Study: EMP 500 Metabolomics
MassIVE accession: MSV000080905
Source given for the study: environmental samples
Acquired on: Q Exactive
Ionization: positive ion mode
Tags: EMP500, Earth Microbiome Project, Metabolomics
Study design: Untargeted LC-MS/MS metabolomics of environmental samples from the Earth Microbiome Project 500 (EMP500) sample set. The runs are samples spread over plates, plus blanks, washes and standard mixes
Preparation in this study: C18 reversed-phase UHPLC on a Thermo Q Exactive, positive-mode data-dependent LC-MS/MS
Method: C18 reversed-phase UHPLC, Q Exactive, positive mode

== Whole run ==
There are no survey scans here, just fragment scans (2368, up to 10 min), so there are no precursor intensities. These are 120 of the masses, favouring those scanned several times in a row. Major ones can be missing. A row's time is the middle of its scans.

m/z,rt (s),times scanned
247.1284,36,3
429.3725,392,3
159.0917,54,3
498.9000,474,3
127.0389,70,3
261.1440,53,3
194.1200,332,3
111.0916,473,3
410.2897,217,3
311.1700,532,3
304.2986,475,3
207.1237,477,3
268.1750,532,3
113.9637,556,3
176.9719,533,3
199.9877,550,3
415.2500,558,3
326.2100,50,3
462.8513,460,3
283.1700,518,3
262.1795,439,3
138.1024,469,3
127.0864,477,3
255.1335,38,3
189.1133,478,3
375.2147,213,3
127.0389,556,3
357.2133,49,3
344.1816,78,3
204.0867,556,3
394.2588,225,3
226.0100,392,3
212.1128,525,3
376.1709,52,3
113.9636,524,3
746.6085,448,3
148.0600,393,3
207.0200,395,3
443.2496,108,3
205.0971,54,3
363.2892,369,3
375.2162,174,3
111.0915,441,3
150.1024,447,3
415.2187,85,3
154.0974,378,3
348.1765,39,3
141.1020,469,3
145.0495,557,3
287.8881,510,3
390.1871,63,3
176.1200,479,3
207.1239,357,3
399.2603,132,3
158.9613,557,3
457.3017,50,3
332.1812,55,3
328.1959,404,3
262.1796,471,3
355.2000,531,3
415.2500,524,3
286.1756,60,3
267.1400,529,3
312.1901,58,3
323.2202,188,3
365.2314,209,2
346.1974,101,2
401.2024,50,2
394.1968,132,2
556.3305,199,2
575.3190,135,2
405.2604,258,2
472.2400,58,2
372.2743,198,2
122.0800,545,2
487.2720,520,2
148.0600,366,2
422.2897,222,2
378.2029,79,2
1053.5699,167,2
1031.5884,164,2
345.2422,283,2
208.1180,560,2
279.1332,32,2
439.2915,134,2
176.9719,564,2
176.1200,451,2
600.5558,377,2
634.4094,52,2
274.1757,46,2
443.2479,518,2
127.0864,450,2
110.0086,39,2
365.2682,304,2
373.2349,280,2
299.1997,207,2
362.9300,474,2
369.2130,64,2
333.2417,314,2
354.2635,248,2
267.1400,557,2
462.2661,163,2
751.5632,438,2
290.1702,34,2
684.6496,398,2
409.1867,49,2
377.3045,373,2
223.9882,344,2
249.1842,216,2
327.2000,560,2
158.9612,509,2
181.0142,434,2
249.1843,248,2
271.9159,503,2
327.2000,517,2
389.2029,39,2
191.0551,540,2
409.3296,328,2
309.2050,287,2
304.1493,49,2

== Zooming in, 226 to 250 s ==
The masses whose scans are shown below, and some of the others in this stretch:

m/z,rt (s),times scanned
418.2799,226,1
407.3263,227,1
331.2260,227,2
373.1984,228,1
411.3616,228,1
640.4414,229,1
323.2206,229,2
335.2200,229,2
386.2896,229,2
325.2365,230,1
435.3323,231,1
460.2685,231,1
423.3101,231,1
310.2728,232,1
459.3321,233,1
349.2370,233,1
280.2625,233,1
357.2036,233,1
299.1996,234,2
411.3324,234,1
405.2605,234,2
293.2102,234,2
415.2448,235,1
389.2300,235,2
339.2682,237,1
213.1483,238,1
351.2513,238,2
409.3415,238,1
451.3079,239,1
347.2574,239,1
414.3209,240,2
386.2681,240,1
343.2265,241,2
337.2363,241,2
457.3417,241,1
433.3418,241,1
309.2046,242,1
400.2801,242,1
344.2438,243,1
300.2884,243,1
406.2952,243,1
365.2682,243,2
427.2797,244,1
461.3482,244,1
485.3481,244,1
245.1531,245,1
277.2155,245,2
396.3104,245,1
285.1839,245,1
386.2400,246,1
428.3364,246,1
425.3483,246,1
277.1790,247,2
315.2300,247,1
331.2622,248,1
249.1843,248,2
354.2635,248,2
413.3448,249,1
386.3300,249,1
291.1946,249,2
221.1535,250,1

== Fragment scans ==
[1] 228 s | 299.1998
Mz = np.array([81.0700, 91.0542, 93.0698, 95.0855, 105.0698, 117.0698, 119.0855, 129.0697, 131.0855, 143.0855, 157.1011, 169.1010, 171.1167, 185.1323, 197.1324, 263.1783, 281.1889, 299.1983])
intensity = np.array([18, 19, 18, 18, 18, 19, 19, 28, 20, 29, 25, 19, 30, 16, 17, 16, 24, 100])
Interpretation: Losses from the precursor: H2O to 281.1889, 2 H2O to 263.1783. Small ions: 171.1167 C13H15+, 169.1010 C13H13+, 157.1011 C12H13+, 143.0855 C11H11+, 131.0855 C10H11+, 129.0697 C10H9+, 119.0855 C9H11+, 117.0698 C9H9+, 105.0698 C8H9+, 95.0855 C7H11+, 93.0698 C7H9+, 91.0542 C7H7+, 81.0700 C6H9+. No confident formula. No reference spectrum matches. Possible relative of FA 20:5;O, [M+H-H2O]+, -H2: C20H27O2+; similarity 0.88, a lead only.

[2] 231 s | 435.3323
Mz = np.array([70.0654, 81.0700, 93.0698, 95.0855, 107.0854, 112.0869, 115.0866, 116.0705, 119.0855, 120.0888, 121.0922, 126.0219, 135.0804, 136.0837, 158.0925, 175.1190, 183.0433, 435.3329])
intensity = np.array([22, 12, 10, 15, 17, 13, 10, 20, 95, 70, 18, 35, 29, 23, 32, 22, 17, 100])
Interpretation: A weak lead: FA 18:3 amide of arginine, C24H42N4O3, [M+H]+. (p = 0.69).
Assigned peaks:
435.3329 C24H43N4O3+ precursor
183.0433 C12H7O2+
175.1190 C6H15N4O2+
158.0925 C6H12N3O2+
135.0804 C9H11O+
119.0855 C9H11+
116.0705 C5H10NO2+
115.0866 C5H11N2O+
112.0869 C5H10N3+
107.0854 C8H11+
95.0855 C7H11+
93.0698 C7H9+
81.0700 C6H9+
70.0654 C4H8N+

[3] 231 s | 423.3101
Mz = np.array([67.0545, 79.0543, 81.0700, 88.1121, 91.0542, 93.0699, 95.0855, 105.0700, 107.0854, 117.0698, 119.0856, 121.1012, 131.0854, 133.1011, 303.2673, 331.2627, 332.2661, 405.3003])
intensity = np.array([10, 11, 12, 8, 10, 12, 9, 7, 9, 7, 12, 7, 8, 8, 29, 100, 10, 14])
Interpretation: Ion formula C25H43O5+; adduct and structure open. (p = 0.99).
Assigned peaks:
405.3003 C25H41O4+ (loss of H2O)
331.2627 C22H35O2+ (loss of C3H8O3)
303.2673 C21H35O+
133.1011 C10H13+
131.0854 C10H11+
121.1012 C9H13+
119.0856 C9H11+
117.0698 C9H9+
107.0854 C8H11+
105.0700 C8H9+
95.0855 C7H11+
93.0699 C7H9+
91.0542 C7H7+
81.0700 C6H9+
79.0543 C6H7+
67.0545 C5H7+

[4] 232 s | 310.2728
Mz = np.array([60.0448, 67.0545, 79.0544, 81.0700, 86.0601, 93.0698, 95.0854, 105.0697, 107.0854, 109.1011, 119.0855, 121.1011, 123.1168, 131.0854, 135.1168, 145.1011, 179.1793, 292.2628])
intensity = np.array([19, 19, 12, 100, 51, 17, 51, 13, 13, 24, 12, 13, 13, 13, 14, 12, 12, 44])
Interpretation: Ion formula C19H36NO2+; adduct and structure open. (p = 1.00).
Assigned peaks:
292.2628 C19H34NO+ (loss of H2O)
179.1793 C13H23+
145.1011 C11H13+
135.1168 C10H15+
131.0854 C10H11+
123.1168 C9H15+
121.1011 C9H13+
119.0855 C9H11+
109.1011 C8H13+
107.0854 C8H11+
105.0697 C8H9+
95.0854 C7H11+
93.0698 C7H9+
86.0601 C4H8NO+
81.0700 C6H9+
79.0544 C6H7+
67.0545 C5H7+
60.0448 C2H6NO+

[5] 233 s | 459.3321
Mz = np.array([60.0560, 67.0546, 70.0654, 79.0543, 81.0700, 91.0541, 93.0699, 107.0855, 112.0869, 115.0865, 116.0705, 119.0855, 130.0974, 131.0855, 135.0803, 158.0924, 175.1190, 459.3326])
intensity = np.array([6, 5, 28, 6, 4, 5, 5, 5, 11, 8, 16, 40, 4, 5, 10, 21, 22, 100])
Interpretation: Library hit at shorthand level: FA 20:5 amide of arginine | C26H42N4O3 | [M+H]+. The chain is known only by its carbons and double bonds. Belongs to N-acyl amide.
Assigned peaks:
459.3326 C26H43N4O3+ precursor
175.1190 C6H15N4O2+
158.0924 C6H12N3O2+
131.0855 C10H11+
130.0974 C5H12N3O+
119.0855 C9H11+
116.0705 C5H10NO2+
115.0865 C5H11N2O+
112.0869 C5H10N3+
107.0855 C8H11+
93.0699 C7H9+
91.0541 C7H7+
81.0700 C6H9+
79.0543 C6H7+
70.0654 C4H8N+
67.0546 C5H7+

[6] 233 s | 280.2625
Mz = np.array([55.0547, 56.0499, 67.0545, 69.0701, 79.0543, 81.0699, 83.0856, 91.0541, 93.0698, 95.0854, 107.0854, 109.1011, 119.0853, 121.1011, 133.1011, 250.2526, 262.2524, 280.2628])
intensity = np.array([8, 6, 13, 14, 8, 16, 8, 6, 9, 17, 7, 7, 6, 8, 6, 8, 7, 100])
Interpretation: Ion formula C18H34NO+; adduct and structure open. (p = 0.99).
Assigned peaks:
280.2628 C18H34NO+ precursor
262.2524 C18H32N+ (loss of H2O)
250.2526 C17H32N+ (loss of CH2O)
133.1011 C10H13+
121.1011 C9H13+
119.0853 C9H11+
109.1011 C8H13+
107.0854 C8H11+
95.0854 C7H11+
93.0698 C7H9+
91.0541 C7H7+
83.0856 C6H11+
81.0699 C6H9+
79.0543 C6H7+
69.0701 C5H9+
67.0545 C5H7+
56.0499 C3H6N+
55.0547 C4H7+

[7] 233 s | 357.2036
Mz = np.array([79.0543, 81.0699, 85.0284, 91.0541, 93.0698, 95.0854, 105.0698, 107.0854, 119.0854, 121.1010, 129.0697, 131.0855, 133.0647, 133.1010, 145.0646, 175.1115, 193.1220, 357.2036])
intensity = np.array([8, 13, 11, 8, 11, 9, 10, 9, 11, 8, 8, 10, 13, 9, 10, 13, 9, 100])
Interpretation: Ion formula C22H29O4+; adduct and structure open. (p = 0.93).
Assigned peaks:
357.2036 C22H29O4+ precursor
193.1220 C12H17O2+
175.1115 C12H15O+
145.0646 C10H9O+
133.1010 C10H13+
133.0647 C9H9O+
131.0855 C10H11+
129.0697 C10H9+
121.1010 C9H13+
119.0854 C9H11+
107.0854 C8H11+
105.0698 C8H9+
95.0854 C7H11+
93.0698 C7H9+
91.0541 C7H7+
85.0284 C4H5O2+
81.0699 C6H9+
79.0543 C6H7+

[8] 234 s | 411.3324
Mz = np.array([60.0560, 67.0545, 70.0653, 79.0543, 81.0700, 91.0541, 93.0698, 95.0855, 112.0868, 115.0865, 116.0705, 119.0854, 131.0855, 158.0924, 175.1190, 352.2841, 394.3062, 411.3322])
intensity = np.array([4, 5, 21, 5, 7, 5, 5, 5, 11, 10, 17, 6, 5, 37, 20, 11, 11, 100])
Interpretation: A weak lead: FA 16:1 amide of arginine, C22H42N4O3, [M+H]+. (p = 0.77).
Assigned peaks:
411.3322 C22H43N4O3+ precursor
394.3062 C22H40N3O3+ (loss of NH3)
352.2841 C21H38NO3+ (loss of CH5N3)
175.1190 C6H15N4O2+
158.0924 C6H12N3O2+
131.0855 C10H11+
119.0854 C9H11+
116.0705 C5H10NO2+
115.0865 C5H11N2O+
112.0868 C5H10N3+
95.0855 C7H11+
93.0698 C7H9+
91.0541 C7H7+
81.0700 C6H9+
79.0543 C6H7+
70.0653 C4H8N+
67.0545 C5H7+

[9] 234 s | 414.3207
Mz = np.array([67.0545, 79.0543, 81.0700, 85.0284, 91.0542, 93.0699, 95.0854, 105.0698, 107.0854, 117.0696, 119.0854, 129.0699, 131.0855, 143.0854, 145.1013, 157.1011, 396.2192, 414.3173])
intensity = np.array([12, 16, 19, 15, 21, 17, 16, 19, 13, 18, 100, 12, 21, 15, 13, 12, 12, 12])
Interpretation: Ion C23H44NO5+, likely [M+NH4]+ of C23H40O5; structure open. (p = 0.83).
Structure candidates for C23H40O5 [M+NH4]+, most likely first:
Pgf2alpha isopropyl ester, CCCCCC(O)C=CC1C(O)CC(O)C1CC=CCCCC(=O)OC(C)C, p=0.09
Radiclonic acid, CCC(C)CC(C)CC(CO)CC(C)C=C(C)C=C(CC(C)C(=O)O)C(=O)O, p=0.05
none of these, p=0.86
Assigned peaks:
414.3173 C23H44NO5+ precursor
157.1011 C12H13+
145.1013 C11H13+
143.0854 C11H11+
131.0855 C10H11+
129.0699 C10H9+
119.0854 C9H11+
117.0696 C9H9+
107.0854 C8H11+
105.0698 C8H9+
95.0854 C7H11+
93.0699 C7H9+
91.0542 C7H7+
85.0284 C4H5O2+
81.0700 C6H9+
79.0543 C6H7+
67.0545 C5H7+

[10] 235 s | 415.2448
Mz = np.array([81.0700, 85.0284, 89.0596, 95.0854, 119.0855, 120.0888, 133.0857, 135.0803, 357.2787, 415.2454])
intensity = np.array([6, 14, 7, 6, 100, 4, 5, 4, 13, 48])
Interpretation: Best ion formula, uncertain: C25H35O5+. This scan alone may not settle the call. (p = 0.77).
Assigned peaks:
415.2454 C25H35O5+ precursor
135.0803 C9H11O+
119.0855 C9H11+
95.0854 C7H11+
85.0284 C4H5O2+
81.0700 C6H9+

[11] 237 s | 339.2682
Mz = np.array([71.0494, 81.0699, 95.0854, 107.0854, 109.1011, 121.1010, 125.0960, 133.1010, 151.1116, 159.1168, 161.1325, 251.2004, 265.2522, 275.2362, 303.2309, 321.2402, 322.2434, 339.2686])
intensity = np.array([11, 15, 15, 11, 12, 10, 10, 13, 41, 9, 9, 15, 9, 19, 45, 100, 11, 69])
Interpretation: Ion formula C24H35O+; adduct and structure open. This scan alone may not settle the call.

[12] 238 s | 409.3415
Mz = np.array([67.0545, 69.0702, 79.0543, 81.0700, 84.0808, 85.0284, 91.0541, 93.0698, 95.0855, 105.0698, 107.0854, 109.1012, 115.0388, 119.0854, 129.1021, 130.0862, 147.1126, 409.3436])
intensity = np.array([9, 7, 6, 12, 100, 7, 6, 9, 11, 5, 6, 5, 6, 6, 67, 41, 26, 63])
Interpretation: Ion C24H45N2O3+, likely [M+H]+ of C24H44N2O3; structure open. (p = 0.94). Likely class: Carboxylic acids and derivatives.
Assigned peaks:
409.3436 C24H45N2O3+ precursor
147.1126 C6H15N2O2+
130.0862 C6H12NO2+
129.1021 C6H13N2O+
119.0854 C9H11+
115.0388 C5H7O3+
109.1012 C8H13+
107.0854 C8H11+
105.0698 C8H9+
95.0855 C7H11+
93.0698 C7H9+
91.0541 C7H7+
85.0284 C4H5O2+
84.0808 C5H10N+
81.0700 C6H9+
79.0543 C6H7+
69.0702 C5H9+
67.0545 C5H7+

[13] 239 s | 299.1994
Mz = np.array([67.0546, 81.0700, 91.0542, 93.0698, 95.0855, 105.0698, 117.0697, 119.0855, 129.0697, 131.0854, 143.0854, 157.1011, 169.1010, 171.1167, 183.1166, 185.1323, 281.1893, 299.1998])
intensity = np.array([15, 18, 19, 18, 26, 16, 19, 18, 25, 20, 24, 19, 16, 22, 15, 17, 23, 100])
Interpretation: Ion formula C18H28NaO2+; adduct and structure open. Another ion of the same compound would help confirm this. (p = 0.92).
Assigned peaks:
299.1998 C18H28NaO2+ precursor
185.1323 C14H17+
171.1167 C13H15+
157.1011 C12H13+
143.0854 C11H11+
131.0854 C10H11+
129.0697 C10H9+
119.0855 C9H11+
117.0697 C9H9+
105.0698 C8H9+
95.0855 C7H11+
93.0698 C7H9+
91.0542 C7H7+
81.0700 C6H9+
67.0546 C5H7+

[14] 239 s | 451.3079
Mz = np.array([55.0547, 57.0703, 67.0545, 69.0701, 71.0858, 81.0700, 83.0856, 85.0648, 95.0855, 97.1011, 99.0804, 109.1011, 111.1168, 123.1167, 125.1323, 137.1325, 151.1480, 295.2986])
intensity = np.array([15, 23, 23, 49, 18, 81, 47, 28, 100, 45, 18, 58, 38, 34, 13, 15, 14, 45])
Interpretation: Small ions: 151.1480 C11H19+, 137.1325 C10H17+, 125.1323 C9H17+, 123.1167 C9H15+, 111.1168 C8H15+, 109.1011 C8H13+, 99.0804 C6H11O+, 97.1011 C7H13+, 95.0855 C7H11+, 85.0648 C5H9O+, 83.0856 C6H11+, 81.0700 C6H9+, 71.0858 C5H11+, 69.0701 C5H9+, 67.0545 C5H7+, 57.0703 C4H9+, 55.0547 C4H7+. Ranked ion formulas (unconfirmed): C23H47O6S+ 0.24. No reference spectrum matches.

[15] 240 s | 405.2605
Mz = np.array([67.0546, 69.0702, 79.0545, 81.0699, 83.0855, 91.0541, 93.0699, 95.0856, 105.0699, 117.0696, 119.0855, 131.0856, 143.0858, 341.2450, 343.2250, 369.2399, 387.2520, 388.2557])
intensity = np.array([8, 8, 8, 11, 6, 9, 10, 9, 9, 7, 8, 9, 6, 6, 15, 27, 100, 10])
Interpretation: Losses from the precursor: 2 H2O to 369.2399. Ranked ion formulas (unconfirmed): C22H38NaO5+ 0.61. The first would be C22H38O5 as [M+Na]+. Under C22H38NaO5+: assigned product ions: 387.2520 C22H36NaO4+, 341.2450 C21H34NaO2+, 143.0858 C11H11+, 131.0856 C10H11+, 119.0855 C9H11+, 117.0696 C9H9+, 105.0699 C8H9+, 95.0856 C7H11+, 93.0699 C7H9+, 91.0541 C7H7+, 83.0855 C6H11+, 81.0699 C6H9+, 79.0545 C6H7+, 69.0702 C5H9+, 67.0546 C5H7+. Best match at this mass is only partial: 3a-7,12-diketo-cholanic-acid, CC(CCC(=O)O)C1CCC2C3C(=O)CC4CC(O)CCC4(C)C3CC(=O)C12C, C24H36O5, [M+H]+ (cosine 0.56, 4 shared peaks).

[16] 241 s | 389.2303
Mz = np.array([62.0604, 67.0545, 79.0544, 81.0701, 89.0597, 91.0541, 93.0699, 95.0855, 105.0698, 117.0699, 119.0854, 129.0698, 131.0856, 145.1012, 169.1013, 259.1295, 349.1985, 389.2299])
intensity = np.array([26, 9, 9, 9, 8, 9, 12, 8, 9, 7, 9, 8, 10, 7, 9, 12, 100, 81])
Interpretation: Ion C21H34NaO5+, likely [M+Na]+ of C21H34O5; structure open. This scan alone may not settle the call. (p = 0.77).
Assigned peaks:
389.2299 C21H34NaO5+ precursor
349.1985 C18H30NaO5+ (loss of C3H4)
259.1295 C14H20NaO3+
169.1013 C13H13+
145.1012 C11H13+
131.0856 C10H11+
129.0698 C10H9+
119.0854 C9H11+
117.0699 C9H9+
105.0698 C8H9+
95.0855 C7H11+
93.0699 C7H9+
91.0541 C7H7+
81.0701 C6H9+
79.0544 C6H7+
67.0545 C5H7+

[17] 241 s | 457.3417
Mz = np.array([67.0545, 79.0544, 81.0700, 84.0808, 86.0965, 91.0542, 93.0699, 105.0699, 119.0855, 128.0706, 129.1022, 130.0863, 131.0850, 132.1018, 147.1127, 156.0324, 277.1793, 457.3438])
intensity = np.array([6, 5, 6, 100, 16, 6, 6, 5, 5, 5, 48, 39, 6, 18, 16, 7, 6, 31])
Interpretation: A weak lead: FA 22:6 amide of lysine, C28H44N2O3, [M+H]+. (p = 0.51).
Assigned peaks:
457.3438 C28H45N2O3+ precursor
277.1793 C17H25O3+
147.1127 C6H15N2O2+
132.1018 C6H14NO2+
131.0850 C10H11+
130.0863 C6H12NO2+
129.1022 C6H13N2O+
128.0706 C6H10NO2+
119.0855 C9H11+
105.0699 C8H9+
93.0699 C7H9+
91.0542 C7H7+
86.0965 C5H12N+
84.0808 C5H10N+
81.0700 C6H9+
79.0544 C6H7+
67.0545 C5H7+

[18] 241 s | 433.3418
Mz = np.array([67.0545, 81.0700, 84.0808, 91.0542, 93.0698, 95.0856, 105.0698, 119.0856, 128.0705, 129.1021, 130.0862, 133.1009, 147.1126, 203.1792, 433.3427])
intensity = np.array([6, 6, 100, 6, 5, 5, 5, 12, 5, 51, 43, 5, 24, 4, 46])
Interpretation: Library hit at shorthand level: FA 20:4 amide of lysine | C26H44N2O3 | [M+H]+. Belongs to N-acyl amide.
Assigned peaks:
433.3427 C26H45N2O3+ precursor
203.1792 C15H23+
147.1126 C6H15N2O2+
133.1009 C10H13+
130.0862 C6H12NO2+
129.1021 C6H13N2O+
128.0705 C6H10NO2+
119.0856 C9H11+
105.0698 C8H9+
95.0856 C7H11+
93.0698 C7H9+
91.0542 C7H7+
84.0808 C5H10N+
81.0700 C6H9+
67.0545 C5H7+

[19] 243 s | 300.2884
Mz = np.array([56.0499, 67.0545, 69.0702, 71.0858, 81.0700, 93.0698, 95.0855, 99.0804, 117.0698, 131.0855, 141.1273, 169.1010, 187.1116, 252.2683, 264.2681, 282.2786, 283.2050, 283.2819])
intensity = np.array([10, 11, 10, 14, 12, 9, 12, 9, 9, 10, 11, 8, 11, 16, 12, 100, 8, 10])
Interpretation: Ion C18H38NO2+, likely [M+H]+ of C18H37NO2; structure open. (p = 1.00).
Assigned peaks:
282.2786 C18H36NO+ (loss of H2O)
264.2681 C18H34N+ (loss of 2 H2O)
252.2683 C17H34N+ (loss of CH4O2)
141.1273 C9H17O+
99.0804 C6H11O+
95.0855 C7H11+
93.0698 C7H9+
81.0700 C6H9+
71.0858 C5H11+
69.0702 C5H9+
67.0545 C5H7+
56.0499 C3H6N+

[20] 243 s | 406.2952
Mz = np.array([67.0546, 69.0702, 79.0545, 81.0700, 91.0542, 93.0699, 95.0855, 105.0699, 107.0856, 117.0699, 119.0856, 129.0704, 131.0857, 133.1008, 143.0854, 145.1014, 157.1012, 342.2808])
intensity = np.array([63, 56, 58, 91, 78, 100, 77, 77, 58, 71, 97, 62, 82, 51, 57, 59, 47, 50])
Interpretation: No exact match. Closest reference: 7-hydroxy-1,4a-dimethyl-9-oxo-7-propan-2-yl-2,3,4,4b,5,6,10,10a-octahydrophenanthrene-1-carboxylic acid, CC(C)C1(O)C=C2C(=O)CC3C(C)(C(=O)O)CCCC3(C)C2CC1 ([M+NH4]+ 352.2482), shifted by +54.0470 (+C4H6). That gives C24H36O4 ([M+NH4]+). Treat the relationship as a lead only.
Assigned peaks:
157.1012 C12H13+
145.1014 C11H13+
143.0854 C11H11+
133.1008 C10H13+
131.0857 C10H11+
129.0704 C10H9+
119.0856 C9H11+
117.0699 C9H9+
107.0856 C8H11+
105.0699 C8H9+
95.0855 C7H11+
93.0699 C7H9+
91.0542 C7H7+
81.0700 C6H9+
79.0545 C6H7+
69.0702 C5H9+
67.0546 C5H7+

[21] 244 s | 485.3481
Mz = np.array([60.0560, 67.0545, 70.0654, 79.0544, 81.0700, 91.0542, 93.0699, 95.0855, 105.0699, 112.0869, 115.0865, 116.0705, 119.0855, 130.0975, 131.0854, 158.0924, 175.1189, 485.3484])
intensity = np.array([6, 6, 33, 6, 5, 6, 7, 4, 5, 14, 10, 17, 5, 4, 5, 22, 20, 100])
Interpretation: C28H44N4O3, seen as [M+H]+: FA 22:6 amide of arginine. Belongs to N-acyl amide.
Assigned peaks:
485.3484 C28H45N4O3+ precursor
175.1189 C6H15N4O2+
158.0924 C6H12N3O2+
131.0854 C10H11+
130.0975 C5H12N3O+
119.0855 C9H11+
116.0705 C5H10NO2+
115.0865 C5H11N2O+
112.0869 C5H10N3+
105.0699 C8H9+
95.0855 C7H11+
93.0699 C7H9+
91.0542 C7H7+
81.0700 C6H9+
79.0544 C6H7+
70.0654 C4H8N+
67.0545 C5H7+

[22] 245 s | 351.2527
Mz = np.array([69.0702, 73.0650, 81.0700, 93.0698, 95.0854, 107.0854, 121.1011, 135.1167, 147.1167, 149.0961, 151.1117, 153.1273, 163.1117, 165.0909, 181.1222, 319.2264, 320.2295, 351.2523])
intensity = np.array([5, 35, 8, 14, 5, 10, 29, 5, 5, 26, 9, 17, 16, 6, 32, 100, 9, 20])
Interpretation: Ion C21H35O4+, likely [M+H]+ of C21H34O4; structure open. (p = 0.73).
Assigned peaks:
351.2523 C21H35O4+ precursor
319.2264 C20H31O3+ (loss of CH4O)
181.1222 C11H17O2+
165.0909 C10H13O2+
163.1117 C11H15O+
153.1273 C10H17O+
151.1117 C10H15O+
149.0961 C10H13O+
147.1167 C11H15+
135.1167 C10H15+
121.1011 C9H13+
107.0854 C8H11+
95.0854 C7H11+
93.0698 C7H9+
81.0700 C6H9+
73.0650 C4H9O+
69.0702 C5H9+

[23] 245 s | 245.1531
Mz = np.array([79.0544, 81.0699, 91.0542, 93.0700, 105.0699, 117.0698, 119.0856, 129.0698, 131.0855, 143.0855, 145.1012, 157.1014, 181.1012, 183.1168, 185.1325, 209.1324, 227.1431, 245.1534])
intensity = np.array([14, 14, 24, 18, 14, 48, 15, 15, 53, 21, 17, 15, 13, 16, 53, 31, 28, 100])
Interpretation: Ion formula C16H21O2+; adduct and structure open. (p = 1.00).
Assigned peaks:
245.1534 C16H21O2+ precursor
227.1431 C16H19O+ (loss of H2O)
209.1324 C16H17+ (loss of 2 H2O)
185.1325 C14H17+ (loss of C2H4O2)
183.1168 C14H15+ (loss of C2H6O2)
181.1012 C14H13+
157.1014 C12H13+ (loss of C4H8O2)
145.1012 C11H13+
143.0855 C11H11+
131.0855 C10H11+
129.0698 C10H9+
119.0856 C9H11+
117.0698 C9H9+
105.0699 C8H9+
93.0700 C7H9+
91.0542 C7H7+
81.0699 C6H9+
79.0544 C6H7+

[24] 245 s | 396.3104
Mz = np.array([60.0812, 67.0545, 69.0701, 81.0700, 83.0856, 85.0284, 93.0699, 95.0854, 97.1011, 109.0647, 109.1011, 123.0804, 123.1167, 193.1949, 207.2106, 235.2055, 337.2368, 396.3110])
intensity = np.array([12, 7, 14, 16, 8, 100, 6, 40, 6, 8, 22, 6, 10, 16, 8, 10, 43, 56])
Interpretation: acylcarnitine; CAR 16:2; C23H41NO4; [M+H]+.
Assigned peaks:
396.3110 C23H42NO4+ precursor
337.2368 C20H33O4+ (loss of C3H9N)
235.2055 C16H27O+
207.2106 C15H27+
193.1949 C14H25+
123.1167 C9H15+
123.0804 C8H11O+
109.1011 C8H13+
109.0647 C7H9O+
97.1011 C7H13+
95.0854 C7H11+
93.0699 C7H9+
85.0284 C4H5O2+
83.0856 C6H11+
81.0700 C6H9+
69.0701 C5H9+
67.0545 C5H7+
60.0812 C3H10N+

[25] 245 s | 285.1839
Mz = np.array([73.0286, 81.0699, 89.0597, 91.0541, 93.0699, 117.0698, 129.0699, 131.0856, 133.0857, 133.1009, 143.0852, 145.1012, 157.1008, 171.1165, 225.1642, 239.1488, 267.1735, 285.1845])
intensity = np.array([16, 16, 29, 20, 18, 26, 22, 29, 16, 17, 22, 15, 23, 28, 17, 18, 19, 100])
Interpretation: Ion formula C19H25O2+; adduct and structure open. (p = 1.00).
Assigned peaks:
285.1845 C19H25O2+ precursor
267.1735 C19H23O+ (loss of H2O)
225.1642 C17H21+ (loss of C2H4O2)
171.1165 C13H15+
157.1008 C12H13+
145.1012 C11H13+
143.0852 C11H11+
133.1009 C10H13+
131.0856 C10H11+
129.0699 C10H9+
117.0698 C9H9+
93.0699 C7H9+
91.0541 C7H7+
81.0699 C6H9+
73.0286 C3H5O2+

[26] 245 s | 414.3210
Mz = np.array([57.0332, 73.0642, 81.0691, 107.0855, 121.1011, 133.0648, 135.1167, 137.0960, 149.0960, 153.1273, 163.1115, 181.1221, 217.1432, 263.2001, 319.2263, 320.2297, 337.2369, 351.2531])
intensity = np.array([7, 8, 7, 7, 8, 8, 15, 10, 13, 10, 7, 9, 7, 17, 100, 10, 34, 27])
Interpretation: Best ion formula, uncertain: C23H44NO5+. (p = 0.63).
Assigned peaks:
351.2531 C21H35O4+
337.2369 C20H33O4+
319.2263 C20H31O3+
217.1432 C11H21O4+
181.1221 C11H17O2+
163.1115 C11H15O+
153.1273 C10H17O+
149.0960 C10H13O+
137.0960 C9H13O+
135.1167 C10H15+
133.0648 C9H9O+
121.1011 C9H13+
107.0855 C8H11+
81.0691 C6H9+
73.0642 C4H9O+
57.0332 C3H5O+

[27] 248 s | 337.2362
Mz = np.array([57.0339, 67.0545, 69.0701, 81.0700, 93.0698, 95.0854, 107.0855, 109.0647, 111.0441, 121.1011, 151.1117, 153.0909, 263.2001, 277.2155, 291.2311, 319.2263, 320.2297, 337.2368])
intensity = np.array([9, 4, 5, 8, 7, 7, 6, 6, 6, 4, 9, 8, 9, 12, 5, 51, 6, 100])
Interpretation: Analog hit: FA 18:2;O3 | [M+H-2H2O]+ | delta +44.0262 | +C2H4O. That gives C20H33O4+. The link is tentative.
Assigned peaks:
337.2368 C20H33O4+ precursor
319.2263 C20H31O3+ (loss of H2O)
291.2311 C19H31O2+ (loss of CH2O2)
153.0909 C9H13O2+
151.1117 C10H15O+
121.1011 C9H13+
109.0647 C7H9O+
107.0855 C8H11+
95.0854 C7H11+
93.0698 C7H9+
81.0700 C6H9+
69.0701 C5H9+
67.0545 C5H7+

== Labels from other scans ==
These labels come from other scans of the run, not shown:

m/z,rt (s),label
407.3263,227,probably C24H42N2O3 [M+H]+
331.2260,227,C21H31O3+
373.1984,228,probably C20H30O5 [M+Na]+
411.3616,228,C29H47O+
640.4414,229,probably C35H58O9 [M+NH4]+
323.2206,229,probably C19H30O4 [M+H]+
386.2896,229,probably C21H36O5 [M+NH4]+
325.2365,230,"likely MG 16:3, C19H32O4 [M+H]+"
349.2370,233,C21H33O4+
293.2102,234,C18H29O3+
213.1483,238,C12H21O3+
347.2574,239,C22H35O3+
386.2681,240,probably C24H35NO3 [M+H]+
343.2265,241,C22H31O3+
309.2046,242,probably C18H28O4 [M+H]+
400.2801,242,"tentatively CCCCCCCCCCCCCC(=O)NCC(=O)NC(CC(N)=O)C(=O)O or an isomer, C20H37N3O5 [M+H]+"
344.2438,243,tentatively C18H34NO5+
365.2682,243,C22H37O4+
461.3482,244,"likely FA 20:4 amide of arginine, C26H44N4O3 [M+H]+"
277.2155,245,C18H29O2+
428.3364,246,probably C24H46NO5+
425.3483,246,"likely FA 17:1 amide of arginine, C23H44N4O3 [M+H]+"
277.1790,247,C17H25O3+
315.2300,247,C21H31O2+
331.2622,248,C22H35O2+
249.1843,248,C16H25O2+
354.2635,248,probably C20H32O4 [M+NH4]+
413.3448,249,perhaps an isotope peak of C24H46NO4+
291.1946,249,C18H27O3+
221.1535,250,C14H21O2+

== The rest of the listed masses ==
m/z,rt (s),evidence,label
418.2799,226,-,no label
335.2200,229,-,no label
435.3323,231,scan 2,"tentatively FA 18:3 amide of arginine, C24H42N4O3 [M+H]+"
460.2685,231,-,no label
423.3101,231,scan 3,C25H43O5+
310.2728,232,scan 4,C19H36NO2+
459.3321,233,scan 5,"putatively FA 20:5 amide of arginine, C26H42N4O3 [M+H]+"
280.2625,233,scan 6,C18H34NO+
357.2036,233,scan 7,C22H29O4+
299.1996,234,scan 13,probably C18H28NaO2+
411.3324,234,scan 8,"tentatively FA 16:1 amide of arginine, C22H42N4O3 [M+H]+"
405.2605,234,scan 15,no label
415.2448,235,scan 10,tentatively C25H35O5+
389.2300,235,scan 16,probably C21H34O5 [M+Na]+
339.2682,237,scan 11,probably C24H35O+
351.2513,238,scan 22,probably C21H34O4 [M+H]+
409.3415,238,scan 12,probably C24H44N2O3 [M+H]+
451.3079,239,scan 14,no label
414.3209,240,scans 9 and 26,probably C23H40O5 [M+NH4]+
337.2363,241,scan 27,C20H33O4+
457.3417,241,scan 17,"tentatively FA 22:6 amide of lysine, C28H44N2O3 [M+H]+"
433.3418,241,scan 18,"putatively FA 20:4 amide of lysine, C26H44N2O3 [M+H]+"
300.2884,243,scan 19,probably C18H37NO2 [M+H]+
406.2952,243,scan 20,probably C24H36O4 [M+NH4]+
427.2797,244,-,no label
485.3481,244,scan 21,"putatively FA 22:6 amide of arginine, C28H44N4O3 [M+H]+"
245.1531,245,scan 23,C16H21O2+
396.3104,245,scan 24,"CAR 16:2, C23H41NO4 [M+H]+"
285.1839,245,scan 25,C19H25O2+
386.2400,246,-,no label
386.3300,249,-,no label